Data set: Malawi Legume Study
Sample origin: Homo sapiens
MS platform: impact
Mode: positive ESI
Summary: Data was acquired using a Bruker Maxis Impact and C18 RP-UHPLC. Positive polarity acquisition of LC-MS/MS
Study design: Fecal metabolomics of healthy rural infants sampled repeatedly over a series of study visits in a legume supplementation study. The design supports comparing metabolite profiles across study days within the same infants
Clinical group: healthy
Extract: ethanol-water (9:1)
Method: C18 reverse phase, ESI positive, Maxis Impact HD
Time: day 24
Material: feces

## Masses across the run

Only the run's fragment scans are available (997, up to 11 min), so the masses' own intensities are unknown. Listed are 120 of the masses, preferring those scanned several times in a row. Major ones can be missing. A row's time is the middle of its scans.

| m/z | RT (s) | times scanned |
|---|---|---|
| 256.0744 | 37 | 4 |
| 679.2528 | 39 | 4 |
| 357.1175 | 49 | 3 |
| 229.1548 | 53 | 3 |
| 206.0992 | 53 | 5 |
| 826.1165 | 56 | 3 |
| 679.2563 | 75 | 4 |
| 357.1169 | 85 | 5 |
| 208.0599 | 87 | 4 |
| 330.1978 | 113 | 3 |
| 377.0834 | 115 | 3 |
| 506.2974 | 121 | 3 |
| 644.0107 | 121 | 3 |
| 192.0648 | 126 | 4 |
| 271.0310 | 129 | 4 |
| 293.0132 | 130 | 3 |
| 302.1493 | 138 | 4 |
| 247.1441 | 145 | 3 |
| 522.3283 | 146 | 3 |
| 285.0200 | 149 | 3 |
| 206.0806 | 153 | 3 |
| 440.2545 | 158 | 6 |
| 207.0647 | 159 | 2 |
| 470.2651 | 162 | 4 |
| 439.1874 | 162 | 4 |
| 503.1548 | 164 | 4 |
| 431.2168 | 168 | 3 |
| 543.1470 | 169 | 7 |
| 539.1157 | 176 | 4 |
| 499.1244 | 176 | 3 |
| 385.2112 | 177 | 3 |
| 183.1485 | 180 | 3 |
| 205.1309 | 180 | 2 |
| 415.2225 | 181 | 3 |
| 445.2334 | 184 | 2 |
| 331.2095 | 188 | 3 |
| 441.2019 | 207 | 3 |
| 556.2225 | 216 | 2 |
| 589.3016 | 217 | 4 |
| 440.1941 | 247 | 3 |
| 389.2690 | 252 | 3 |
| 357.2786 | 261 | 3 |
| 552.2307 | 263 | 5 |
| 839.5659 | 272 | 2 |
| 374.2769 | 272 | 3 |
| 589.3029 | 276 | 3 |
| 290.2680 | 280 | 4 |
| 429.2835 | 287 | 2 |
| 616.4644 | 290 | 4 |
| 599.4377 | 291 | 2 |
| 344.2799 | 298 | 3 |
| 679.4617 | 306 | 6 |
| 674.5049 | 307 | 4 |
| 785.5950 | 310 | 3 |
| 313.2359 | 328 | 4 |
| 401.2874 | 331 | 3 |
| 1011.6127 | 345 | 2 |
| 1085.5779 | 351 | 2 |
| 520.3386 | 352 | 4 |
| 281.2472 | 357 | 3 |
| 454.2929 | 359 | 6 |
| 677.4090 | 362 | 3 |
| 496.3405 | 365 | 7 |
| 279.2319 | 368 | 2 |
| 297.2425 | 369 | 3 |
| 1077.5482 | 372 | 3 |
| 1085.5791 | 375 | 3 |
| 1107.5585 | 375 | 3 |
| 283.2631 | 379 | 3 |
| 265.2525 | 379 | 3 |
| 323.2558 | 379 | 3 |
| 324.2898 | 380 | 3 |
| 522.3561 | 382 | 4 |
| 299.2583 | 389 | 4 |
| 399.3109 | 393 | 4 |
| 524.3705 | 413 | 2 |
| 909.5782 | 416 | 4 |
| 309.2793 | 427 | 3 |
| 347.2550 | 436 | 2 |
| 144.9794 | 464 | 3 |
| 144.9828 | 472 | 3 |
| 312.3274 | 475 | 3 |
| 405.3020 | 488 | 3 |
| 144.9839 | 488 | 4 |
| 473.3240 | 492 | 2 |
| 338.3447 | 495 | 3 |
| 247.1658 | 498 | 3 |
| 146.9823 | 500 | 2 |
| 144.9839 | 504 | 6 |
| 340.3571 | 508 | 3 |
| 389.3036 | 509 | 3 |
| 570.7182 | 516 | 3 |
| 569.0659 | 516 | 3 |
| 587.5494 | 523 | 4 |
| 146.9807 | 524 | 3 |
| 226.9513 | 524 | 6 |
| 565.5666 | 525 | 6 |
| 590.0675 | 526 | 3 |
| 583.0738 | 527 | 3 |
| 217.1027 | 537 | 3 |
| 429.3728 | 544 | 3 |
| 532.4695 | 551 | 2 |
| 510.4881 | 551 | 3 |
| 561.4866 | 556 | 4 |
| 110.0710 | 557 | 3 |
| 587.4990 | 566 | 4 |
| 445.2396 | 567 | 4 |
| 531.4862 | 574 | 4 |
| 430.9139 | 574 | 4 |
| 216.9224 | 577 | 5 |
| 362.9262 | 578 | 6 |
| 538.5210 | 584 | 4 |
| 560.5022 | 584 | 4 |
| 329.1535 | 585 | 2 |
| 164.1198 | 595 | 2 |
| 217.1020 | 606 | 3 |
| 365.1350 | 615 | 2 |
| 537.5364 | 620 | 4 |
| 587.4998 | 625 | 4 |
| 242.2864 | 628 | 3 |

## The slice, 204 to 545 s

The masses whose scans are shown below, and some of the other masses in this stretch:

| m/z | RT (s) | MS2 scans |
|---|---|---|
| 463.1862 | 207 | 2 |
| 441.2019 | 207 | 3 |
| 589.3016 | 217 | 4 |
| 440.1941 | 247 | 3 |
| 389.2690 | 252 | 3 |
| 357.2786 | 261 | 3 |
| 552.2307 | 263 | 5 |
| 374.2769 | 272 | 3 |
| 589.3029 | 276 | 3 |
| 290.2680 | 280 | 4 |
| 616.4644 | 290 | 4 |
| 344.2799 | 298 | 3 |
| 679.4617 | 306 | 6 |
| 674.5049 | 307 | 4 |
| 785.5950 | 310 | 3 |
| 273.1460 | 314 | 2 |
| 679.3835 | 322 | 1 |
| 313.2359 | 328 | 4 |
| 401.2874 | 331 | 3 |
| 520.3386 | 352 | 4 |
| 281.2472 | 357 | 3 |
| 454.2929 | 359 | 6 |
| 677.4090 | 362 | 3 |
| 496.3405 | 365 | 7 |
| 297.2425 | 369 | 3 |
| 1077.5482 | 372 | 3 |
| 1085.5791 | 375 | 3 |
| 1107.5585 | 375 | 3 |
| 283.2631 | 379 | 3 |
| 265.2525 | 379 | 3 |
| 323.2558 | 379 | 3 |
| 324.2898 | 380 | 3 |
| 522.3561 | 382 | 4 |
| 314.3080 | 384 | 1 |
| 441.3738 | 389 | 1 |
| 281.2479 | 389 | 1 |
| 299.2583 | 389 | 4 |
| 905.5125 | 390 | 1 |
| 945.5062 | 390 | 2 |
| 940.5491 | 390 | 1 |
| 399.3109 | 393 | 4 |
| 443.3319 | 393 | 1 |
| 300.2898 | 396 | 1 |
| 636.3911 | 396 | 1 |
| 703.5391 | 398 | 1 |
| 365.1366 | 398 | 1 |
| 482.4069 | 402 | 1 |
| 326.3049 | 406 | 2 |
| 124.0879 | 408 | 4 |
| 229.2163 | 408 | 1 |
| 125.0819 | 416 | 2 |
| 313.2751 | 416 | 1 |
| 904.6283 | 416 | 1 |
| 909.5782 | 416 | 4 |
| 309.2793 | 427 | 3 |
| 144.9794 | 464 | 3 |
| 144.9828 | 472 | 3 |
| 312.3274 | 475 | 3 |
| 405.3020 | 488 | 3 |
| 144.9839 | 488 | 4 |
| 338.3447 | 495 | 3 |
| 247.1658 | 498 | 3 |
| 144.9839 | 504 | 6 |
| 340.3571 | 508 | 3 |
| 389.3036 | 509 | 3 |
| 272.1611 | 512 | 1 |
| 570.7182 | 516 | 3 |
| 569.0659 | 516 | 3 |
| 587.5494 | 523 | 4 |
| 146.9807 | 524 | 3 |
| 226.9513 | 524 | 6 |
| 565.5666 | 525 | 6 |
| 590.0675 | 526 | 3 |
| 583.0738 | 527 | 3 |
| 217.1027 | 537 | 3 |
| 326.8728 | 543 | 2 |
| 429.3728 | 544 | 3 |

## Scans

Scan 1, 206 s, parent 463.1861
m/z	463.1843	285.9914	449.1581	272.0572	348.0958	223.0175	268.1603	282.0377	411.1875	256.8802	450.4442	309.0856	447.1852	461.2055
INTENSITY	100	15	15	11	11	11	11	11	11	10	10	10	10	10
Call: Tentative composition C24H28N2NaO6+. This scan alone may not settle the call.

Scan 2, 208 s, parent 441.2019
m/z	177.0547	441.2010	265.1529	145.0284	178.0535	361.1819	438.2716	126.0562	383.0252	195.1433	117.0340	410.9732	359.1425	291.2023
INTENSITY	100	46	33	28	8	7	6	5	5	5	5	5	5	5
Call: Likely Diferuloyl putrescine, COc1cc(C=CC(=O)NCCCCNC(=O)C=Cc2ccc(O)c(OC)c2)ccc1O or a close isomer (C24H28N2O6, [M+H]+).
Ranked candidates for C24H28N2O6 [M+H]+:
Diferuloyl putrescine, COc1cc(C=CC(=O)NCCCCNC(=O)C=Cc2ccc(O)c(OC)c2)ccc1O, p=0.45
COc1ccc(C=CC(=O)NCCCCNC(=O)C=Cc2ccc(OC)c(O)c2)cc1O, p=0.04
something else, p=0.51
Assigned peaks:
117.0340 C8H5O+
126.0562 C6H8NO2+
145.0284 C9H5O2+
177.0547 C10H9O3+
441.2010 precursor

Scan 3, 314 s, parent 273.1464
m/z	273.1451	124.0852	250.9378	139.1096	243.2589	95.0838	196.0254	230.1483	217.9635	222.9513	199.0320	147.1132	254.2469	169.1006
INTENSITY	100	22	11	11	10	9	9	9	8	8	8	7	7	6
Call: Tentative composition C15H22NaO3+.

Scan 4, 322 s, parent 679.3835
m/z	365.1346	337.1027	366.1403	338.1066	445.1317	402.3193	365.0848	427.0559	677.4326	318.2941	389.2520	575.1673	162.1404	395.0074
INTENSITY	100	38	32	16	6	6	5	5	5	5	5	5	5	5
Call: Tentative formulas, best first: C40H55O9+ 0.16.

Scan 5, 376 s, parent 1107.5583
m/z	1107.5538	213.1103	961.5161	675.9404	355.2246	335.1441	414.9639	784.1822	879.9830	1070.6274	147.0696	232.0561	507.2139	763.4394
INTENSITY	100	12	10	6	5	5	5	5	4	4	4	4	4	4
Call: Ion C51H88NaO24+, likely [M+Na]+ of C51H88O24; structure open. Likely class: Organooxygen compounds. This ion alone may not settle the call.
Assigned peaks:
213.1103 C9H18NaO4+
763.4394 C36H68NaO15+
1107.5538 precursor

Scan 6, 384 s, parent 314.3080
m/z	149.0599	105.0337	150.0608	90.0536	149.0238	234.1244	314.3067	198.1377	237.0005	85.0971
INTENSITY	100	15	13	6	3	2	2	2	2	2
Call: Tentative composition C19H40NO2+. This scan alone may not settle the call.

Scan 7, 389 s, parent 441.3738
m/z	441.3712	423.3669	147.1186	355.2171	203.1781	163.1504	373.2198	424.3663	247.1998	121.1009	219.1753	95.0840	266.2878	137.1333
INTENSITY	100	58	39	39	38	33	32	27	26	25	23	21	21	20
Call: Composition C30H49O2+; not identified further. This scan alone may not settle the call. Much of the strong signal is not assigned to this ion.

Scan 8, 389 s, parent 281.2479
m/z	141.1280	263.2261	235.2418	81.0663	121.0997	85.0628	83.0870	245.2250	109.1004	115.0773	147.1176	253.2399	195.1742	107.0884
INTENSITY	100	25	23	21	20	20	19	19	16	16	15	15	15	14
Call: Composition C18H33O2+; not identified further.

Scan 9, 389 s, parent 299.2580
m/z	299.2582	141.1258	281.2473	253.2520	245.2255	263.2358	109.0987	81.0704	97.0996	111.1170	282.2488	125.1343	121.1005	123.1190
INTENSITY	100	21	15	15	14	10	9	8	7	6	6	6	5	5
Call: Ion C18H35O3+, likely [M+H]+ of C18H34O3; structure open.
Assigned peaks:
81.0704 C6H9+
111.1170 C8H15+
121.1005 C9H13+
245.2255 C18H29+ loss of 3 H2O
253.2520 C17H33O+ loss of CH2O2
263.2358 C18H31O+ loss of 2 H2O
281.2473 C18H33O2+ loss of H2O
299.2582 precursor

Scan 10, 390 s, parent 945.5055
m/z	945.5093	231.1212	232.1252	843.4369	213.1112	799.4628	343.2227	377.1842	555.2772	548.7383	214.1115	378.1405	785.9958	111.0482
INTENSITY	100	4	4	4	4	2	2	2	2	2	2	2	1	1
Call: Tentative composition C45H78NaO19+. This ion alone may not settle the call.
Assigned peaks:
343.2227 C20H32NaO3+
945.5093 precursor

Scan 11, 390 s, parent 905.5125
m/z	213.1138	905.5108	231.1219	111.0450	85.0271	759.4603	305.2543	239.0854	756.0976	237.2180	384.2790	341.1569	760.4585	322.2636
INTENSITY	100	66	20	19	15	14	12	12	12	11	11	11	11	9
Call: Tentative composition C45H77O18+.
Ranked candidates for C45H76O18 [M+H]+:
CC(CO)CCC1(O)OC2CC3C4CCC5CC(OC6OC(CO)C(O)C(O)C6OC6OC(CO)C(O)C(O)C6OC6OC(C)C(O)C(O)C6O)CCC5(C)C4CCC3(C)C2C1C, p=0.05
CC(CCC1(O)OC2CC3C4CCC5CC(OC6OC(CO)C(O)C(OC7OC(C)C(O)C(O)C7O)C6O)CCC5(C)C4CCC3(C)C2C1C)COC1OC(CO)C(O)C(O)C1O, p=0.04
CC(CCC1(O)OC2CC3C4CCC5CC(OC6OC(CO)C(O)C(O)C6OC6OC(C)C(O)C(O)C6O)CCC5(C)C4CCC3(C)C2C1C)COC1OC(CO)C(O)C(O)C1O, p=0.03
CC(CCC1OC2CC3C4CCC5CC(OC6OC(CO)C(O)C(O)C6OC6OC(CO)C(O)C(O)C6O)CCC5(C)C4CCC3(C)C2C1C)COC1C(CO)OC(O)C(O)C1O, p=0.03
Torvoside A, CC(CCC1(O)OC2CC3C4CC(OC5OC(C)C(O)C(OC6OC(C)C(O)C(O)C6O)C5O)C5CC(O)CCC5(C)C4CCC3(C)C2C1C)COC1OC(CO)C(O)C(O)C1O, p=0.03
something else, p=0.82
Assigned peaks:
111.0450 C6H7O2+
213.1138 C11H17O4+
231.1219 C11H19O5+
239.0854 C19H11+
341.1569 C17H25O7+
905.5108 precursor

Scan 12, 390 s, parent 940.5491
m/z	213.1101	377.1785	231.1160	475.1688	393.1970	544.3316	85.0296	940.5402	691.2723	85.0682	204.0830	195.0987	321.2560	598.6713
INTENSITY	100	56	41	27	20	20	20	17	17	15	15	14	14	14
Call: Tentative composition C45H82NO19+. This scan alone may not settle the call.
Assigned peaks:
85.0296 C4H5O2+
231.1160 C18H15+
321.2560 C24H33+
377.1785 C17H29O9+
544.3316 C24H50NO12+
940.5402 precursor

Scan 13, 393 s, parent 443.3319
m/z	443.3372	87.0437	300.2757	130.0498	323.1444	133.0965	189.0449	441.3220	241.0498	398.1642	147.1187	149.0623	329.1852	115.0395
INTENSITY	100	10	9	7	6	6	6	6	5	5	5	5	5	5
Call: Tentative composition C23H48NaO6+. This ion alone may not settle the call.

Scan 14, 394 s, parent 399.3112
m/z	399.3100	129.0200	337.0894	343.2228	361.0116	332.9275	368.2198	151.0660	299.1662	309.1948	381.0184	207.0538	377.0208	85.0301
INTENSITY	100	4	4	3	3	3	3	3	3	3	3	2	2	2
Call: Tentative composition C21H44NaO5+. This ion alone may not settle the call.

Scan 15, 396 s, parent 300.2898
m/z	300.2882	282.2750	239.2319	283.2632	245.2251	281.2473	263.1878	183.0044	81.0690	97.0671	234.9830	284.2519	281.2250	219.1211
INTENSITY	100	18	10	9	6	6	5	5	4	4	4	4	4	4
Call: Composition C18H38NO2+; not identified further.

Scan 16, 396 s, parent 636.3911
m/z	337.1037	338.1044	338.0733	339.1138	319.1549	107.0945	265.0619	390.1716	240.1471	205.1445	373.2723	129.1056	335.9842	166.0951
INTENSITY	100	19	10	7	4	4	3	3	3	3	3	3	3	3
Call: Tentative composition C38H54NO7+.

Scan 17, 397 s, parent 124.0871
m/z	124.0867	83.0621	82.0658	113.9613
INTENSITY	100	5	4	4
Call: Composition C6H10N3+; not identified further. This scan alone may not settle the call.

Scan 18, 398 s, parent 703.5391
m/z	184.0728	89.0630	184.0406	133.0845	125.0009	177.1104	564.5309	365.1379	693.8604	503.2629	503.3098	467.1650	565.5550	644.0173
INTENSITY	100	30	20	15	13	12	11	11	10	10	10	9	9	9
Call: Tentative composition C38H76N2O7P+.
Assigned peaks:
125.0009 C2H6O4P+
184.0406 C11H6NO2+
184.0728 C5H15NO4P+
503.3098 C26H48O7P+

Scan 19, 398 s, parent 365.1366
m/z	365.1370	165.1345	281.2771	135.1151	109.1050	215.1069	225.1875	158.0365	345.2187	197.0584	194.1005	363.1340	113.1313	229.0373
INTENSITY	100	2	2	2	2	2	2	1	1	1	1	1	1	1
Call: Tentative composition C20H22NaO5+. This ion alone may not settle the call.

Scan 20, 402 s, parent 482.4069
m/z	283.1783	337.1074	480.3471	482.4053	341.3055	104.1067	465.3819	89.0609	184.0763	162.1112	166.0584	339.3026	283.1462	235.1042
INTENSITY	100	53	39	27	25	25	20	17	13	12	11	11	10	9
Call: Precursor loses NH3 to 465.3819. By mass alone: 104.1067 C5H14NO+, 89.0609 C4H9O2+. Commonly read as 104.1067 (choline), 89.0609 (polyethylene glycol unit), though other structures fit.

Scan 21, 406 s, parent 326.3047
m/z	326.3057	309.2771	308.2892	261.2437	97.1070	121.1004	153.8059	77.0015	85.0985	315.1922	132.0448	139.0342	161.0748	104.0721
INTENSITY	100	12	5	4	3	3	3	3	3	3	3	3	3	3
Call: Composition C20H40NO2+; not identified further.

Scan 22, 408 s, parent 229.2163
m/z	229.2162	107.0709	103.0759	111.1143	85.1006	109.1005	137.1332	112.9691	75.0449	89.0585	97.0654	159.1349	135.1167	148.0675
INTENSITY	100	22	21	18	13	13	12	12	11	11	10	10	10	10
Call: Tentative composition C14H29O2+.

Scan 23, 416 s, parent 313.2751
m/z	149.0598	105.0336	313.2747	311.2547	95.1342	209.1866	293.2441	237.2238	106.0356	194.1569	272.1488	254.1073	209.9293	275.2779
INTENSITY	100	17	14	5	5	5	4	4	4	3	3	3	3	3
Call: Composition C19H37O3+; not identified further. This scan alone may not settle the call.

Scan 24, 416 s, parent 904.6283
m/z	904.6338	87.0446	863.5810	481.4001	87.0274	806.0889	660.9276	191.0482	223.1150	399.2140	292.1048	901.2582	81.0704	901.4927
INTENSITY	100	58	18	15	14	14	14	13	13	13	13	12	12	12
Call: Tentative composition C48H91NO12P+.

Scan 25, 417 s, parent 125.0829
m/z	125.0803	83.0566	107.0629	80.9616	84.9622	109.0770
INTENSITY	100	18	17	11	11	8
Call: Tentative composition C5H9N4+. This scan alone may not settle the call.

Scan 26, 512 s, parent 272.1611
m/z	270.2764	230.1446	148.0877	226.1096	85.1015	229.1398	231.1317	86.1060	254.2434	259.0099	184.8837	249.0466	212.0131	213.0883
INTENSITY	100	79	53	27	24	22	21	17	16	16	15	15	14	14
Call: Precursor loses C3H9N to 213.0883. By mass alone: 85.1015 C6H13+.

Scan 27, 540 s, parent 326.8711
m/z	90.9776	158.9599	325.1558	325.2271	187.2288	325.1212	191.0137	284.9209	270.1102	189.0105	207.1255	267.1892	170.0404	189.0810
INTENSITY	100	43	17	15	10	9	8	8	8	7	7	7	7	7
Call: Likely inorganic or metal-containing ion. This scan alone may not settle the call.

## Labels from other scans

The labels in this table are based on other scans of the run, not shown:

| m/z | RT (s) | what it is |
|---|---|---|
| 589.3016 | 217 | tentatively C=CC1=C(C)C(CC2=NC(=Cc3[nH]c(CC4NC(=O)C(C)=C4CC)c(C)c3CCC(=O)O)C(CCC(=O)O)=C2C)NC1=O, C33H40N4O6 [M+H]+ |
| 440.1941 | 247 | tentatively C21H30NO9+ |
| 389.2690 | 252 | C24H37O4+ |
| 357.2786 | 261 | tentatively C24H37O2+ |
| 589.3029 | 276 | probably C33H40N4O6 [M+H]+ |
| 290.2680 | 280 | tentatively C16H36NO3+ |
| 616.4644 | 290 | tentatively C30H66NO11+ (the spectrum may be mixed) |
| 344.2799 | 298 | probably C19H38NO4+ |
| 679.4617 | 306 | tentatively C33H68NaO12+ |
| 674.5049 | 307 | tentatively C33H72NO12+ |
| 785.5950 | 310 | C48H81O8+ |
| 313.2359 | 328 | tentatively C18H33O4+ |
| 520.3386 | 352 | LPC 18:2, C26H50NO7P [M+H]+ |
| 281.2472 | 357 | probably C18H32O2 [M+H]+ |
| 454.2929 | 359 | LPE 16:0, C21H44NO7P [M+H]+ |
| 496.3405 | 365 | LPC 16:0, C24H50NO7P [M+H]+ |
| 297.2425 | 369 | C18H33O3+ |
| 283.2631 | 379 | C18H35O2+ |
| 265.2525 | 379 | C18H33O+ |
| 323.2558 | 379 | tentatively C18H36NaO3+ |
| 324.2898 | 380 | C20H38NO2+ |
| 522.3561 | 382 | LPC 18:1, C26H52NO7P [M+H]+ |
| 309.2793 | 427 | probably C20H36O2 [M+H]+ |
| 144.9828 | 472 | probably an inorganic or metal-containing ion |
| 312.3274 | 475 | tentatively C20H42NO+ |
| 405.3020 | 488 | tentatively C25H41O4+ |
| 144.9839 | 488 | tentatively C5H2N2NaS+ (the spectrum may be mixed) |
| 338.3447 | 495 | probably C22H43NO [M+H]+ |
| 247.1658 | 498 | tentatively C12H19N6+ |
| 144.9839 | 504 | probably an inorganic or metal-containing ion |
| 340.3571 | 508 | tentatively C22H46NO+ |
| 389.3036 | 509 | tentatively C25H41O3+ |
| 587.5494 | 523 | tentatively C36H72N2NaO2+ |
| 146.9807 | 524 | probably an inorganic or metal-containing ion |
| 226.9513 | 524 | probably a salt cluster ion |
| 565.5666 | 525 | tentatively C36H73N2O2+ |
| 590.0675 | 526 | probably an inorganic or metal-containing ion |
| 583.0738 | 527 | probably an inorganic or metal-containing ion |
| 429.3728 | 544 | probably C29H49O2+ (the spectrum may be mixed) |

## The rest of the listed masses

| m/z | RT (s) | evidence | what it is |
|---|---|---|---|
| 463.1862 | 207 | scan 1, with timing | probably [M+Na]+ of the molecule that gives 441.2019 (likely Diferuloyl putrescine or an isomer) |
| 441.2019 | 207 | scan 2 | likely Diferuloyl putrescine or an isomer, C24H28N2O6 [M+H]+ |
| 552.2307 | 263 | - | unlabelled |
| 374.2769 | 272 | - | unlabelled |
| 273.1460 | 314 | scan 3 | tentatively C15H22NaO3+ |
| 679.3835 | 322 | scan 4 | unlabelled |
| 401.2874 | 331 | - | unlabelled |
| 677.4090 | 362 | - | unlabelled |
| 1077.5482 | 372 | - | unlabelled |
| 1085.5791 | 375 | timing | probably [M+H]+ of the molecule that gives 1107.5585 (C51H88O24) |
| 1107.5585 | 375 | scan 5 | probably C51H88O24 [M+Na]+ |
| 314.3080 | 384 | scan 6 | tentatively C19H40NO2+ |
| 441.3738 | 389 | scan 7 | probably C30H49O2+ (the spectrum may be mixed) |
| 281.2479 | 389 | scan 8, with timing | probably [M+H-H2O]+ of the molecule that gives 299.2583 (C18H34O3) |
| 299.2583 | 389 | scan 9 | probably C18H34O3 [M+H]+ |
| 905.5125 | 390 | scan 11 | tentatively C45H77O18+ |
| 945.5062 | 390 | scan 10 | tentatively C45H78NaO19+ |
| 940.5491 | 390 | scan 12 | tentatively C45H82NO19+ |
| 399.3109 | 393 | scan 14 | tentatively C21H44NaO5+ |
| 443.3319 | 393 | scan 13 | tentatively C23H48NaO6+ |
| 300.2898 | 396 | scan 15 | probably C18H38NO2+ |
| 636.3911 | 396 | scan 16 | tentatively C38H54NO7+ |
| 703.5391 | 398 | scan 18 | tentatively C38H76N2O7P+ |
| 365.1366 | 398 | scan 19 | tentatively C20H22NaO5+ |
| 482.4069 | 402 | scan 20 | unlabelled |
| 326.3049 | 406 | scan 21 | probably C20H40NO2+ |
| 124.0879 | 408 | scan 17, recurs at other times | probably C6H10N3+ (perhaps background, or a peak's tail) |
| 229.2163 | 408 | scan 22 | tentatively C14H29O2+ |
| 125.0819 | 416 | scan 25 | tentatively C5H9N4+ |
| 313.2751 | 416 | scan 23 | probably C19H37O3+ |
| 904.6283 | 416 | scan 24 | tentatively C48H91NO12P+ |
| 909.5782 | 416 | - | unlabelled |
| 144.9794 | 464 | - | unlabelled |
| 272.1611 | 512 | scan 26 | unlabelled |
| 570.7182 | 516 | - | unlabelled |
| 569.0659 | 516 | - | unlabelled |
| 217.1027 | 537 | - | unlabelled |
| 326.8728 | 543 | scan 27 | probably an inorganic or metal-containing ion |

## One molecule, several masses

- At 207 s, 2 masses probably come from one molecule, likely Diferuloyl putrescine or an isomer (C24H28N2O6): 441.2019 [M+H]+ and 463.1862 [M+Na]+.
- At 375 s, 2 masses probably come from one molecule, C51H88O24: 1107.5585 [M+Na]+ and 1085.5791 [M+H]+.
- At 389 s, 2 masses probably come from one molecule, C18H34O3: 299.2583 [M+H]+ and 281.2479 [M+H-H2O]+.